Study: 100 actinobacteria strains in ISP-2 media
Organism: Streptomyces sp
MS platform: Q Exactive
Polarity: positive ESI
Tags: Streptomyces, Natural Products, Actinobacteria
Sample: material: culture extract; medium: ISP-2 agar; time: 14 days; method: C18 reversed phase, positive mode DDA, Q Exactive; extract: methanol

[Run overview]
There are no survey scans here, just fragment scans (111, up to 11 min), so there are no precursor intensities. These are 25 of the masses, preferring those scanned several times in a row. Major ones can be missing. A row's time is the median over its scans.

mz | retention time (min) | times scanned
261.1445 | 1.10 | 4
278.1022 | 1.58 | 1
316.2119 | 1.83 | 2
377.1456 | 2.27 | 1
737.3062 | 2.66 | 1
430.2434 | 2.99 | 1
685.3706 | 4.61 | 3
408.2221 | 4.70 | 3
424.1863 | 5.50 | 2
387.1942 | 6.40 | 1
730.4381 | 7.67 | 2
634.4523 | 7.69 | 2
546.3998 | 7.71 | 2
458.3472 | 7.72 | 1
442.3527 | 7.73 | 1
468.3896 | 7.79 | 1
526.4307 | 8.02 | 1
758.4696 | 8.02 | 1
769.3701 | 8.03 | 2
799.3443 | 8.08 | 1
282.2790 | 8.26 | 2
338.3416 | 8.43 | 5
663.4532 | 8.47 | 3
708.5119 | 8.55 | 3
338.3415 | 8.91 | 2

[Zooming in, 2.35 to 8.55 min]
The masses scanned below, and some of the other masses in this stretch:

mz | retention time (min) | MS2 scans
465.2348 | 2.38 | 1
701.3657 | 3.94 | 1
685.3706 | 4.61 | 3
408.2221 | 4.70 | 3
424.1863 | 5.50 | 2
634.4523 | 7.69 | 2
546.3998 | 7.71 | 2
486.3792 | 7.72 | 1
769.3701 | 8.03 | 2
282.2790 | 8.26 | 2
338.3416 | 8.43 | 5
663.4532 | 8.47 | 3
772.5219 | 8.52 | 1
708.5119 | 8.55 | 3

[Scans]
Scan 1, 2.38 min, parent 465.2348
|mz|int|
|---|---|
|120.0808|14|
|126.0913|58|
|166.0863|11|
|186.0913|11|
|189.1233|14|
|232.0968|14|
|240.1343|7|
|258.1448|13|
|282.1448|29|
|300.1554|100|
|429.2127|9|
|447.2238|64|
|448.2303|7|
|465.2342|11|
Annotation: C22H33N4O7+; most likely C22H32N4O7 as [M+H]+. No structure assigned. Confidence 1.00.
Annotated peaks: 120.0808 C8H10N+; 126.0913 C7H12NO+; 166.0863 C9H12NO2+; 186.0913 C12H12NO+; 189.1233 C8H17N2O3+; 232.0968 C13H14NO3+; 240.1343 C11H18N3O3+; 258.1448 C11H20N3O4+; 282.1448 C13H20N3O4+; 300.1554 C13H22N3O5+; 429.2127 C22H29N4O5+ loss of 2 H2O; 447.2238 C22H31N4O6+ loss of H2O; 465.2342 C22H33N4O7+ (precursor)

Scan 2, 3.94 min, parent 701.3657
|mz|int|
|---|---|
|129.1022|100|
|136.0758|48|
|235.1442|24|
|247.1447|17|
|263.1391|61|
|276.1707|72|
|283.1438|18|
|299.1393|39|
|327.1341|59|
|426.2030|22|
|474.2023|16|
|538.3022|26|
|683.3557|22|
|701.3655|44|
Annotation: C38H49N6O7+; most likely C38H48N6O7 as [M+H]+. No structure assigned. Confidence 1.00. Class: Carboxylic acids and derivatives.
Annotated peaks: 129.1022 C6H13N2O+; 136.0758 C8H10NO+; 235.1442 C13H19N2O2+; 247.1447 C14H19N2O2+; 263.1391 C14H19N2O3+; 276.1707 C15H22N3O2+; 283.1438 C17H19N2O2+; 299.1393 C17H19N2O3+; 426.2030 C23H28N3O5+; 474.2023 C27H28N3O5+; 538.3022 C29H40N5O5+; 683.3557 C38H47N6O6+ loss of H2O; 701.3655 C38H49N6O7+ (precursor)

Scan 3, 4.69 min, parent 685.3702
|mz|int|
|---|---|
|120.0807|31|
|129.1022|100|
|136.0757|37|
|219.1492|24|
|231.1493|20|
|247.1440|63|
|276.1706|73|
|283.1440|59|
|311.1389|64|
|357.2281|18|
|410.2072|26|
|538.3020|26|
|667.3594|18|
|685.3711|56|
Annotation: C38H49N6O6+; most likely C38H48N6O6 as [M+H]+. No structure assigned. Confidence 1.00. Class: Carboxylic acids and derivatives.
Annotated peaks: 120.0807 C8H10N+; 129.1022 C6H13N2O+; 136.0757 C8H10NO+; 219.1492 C13H19N2O+; 231.1493 C14H19N2O+; 247.1440 C14H19N2O2+; 276.1706 C15H22N3O2+; 283.1440 C17H19N2O2+; 311.1389 C18H19N2O3+; 410.2072 C23H28N3O4+; 538.3020 C29H40N5O5+; 667.3594 C38H47N6O5+ loss of H2O; 685.3711 C38H49N6O6+ (precursor)

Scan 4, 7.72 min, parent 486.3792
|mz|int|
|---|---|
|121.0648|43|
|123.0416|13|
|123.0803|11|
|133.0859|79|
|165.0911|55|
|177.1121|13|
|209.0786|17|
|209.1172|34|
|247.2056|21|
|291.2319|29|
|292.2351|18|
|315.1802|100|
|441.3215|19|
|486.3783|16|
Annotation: C27H52NO6+; most likely C27H48O6 as [M+NH4]+. No structure assigned. Confidence 0.93.
Annotated peaks: 121.0648 C8H9O+; 165.0911 C10H13O2+; 209.1172 C12H17O3+; 247.2056 C17H27O+; 315.1802 C16H27O6+; 441.3215 C25H45O6+ loss of C2H7N; 486.3783 C27H52NO6+ (precursor)

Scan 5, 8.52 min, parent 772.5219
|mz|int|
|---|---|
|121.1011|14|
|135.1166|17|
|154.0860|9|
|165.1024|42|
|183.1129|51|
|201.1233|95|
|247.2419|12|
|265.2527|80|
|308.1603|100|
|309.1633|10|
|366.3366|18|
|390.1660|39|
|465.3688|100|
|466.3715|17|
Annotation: C42H70N5O8+; most likely C42H69N5O8 as [M+H]+. No structure assigned. Confidence 0.94.
Candidates for C42H69N5O8 [M+H]+, with the chance of each: CCCCCCCCCCCCCCCC=CC(=O)N(O)CCCCCNC(=O)CCC(=O)N(O)CCCCCNC(=O)C1COC(c2ccccc2O)=N1 (in silico) (0.22); something else (0.78)
Annotated peaks: 121.1011 C9H13+; 135.1166 C10H15+; 154.0860 C8H12NO2+; 165.1024 C9H13N2O+; 183.1129 C9H15N2O2+; 201.1233 C9H17N2O3+; 247.2419 C18H31+; 265.2527 C18H33O+; 308.1603 C15H22N3O4+; 366.3366 C23H44NO2+; 390.1660 C19H24N3O6+; 465.3688 C27H49N2O4+

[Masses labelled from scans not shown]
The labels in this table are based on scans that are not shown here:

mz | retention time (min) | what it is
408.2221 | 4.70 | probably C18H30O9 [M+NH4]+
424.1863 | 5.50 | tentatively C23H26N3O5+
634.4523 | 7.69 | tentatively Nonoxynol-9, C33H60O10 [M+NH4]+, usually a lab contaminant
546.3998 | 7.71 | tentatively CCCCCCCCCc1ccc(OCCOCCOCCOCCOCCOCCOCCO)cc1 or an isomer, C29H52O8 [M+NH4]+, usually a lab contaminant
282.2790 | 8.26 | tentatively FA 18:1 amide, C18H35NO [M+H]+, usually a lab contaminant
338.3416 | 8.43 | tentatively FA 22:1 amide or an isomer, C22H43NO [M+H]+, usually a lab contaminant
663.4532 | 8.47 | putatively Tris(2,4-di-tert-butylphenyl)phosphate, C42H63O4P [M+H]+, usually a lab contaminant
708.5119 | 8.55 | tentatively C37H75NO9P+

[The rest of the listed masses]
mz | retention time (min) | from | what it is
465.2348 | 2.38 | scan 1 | probably C22H32N4O7 [M+H]+
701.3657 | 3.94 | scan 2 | probably C38H48N6O7 [M+H]+
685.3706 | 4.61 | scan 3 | probably C38H48N6O6 [M+H]+
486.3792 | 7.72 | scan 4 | probably C27H48O6 [M+NH4]+
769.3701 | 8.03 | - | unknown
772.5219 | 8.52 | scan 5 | probably C42H69N5O8 [M+H]+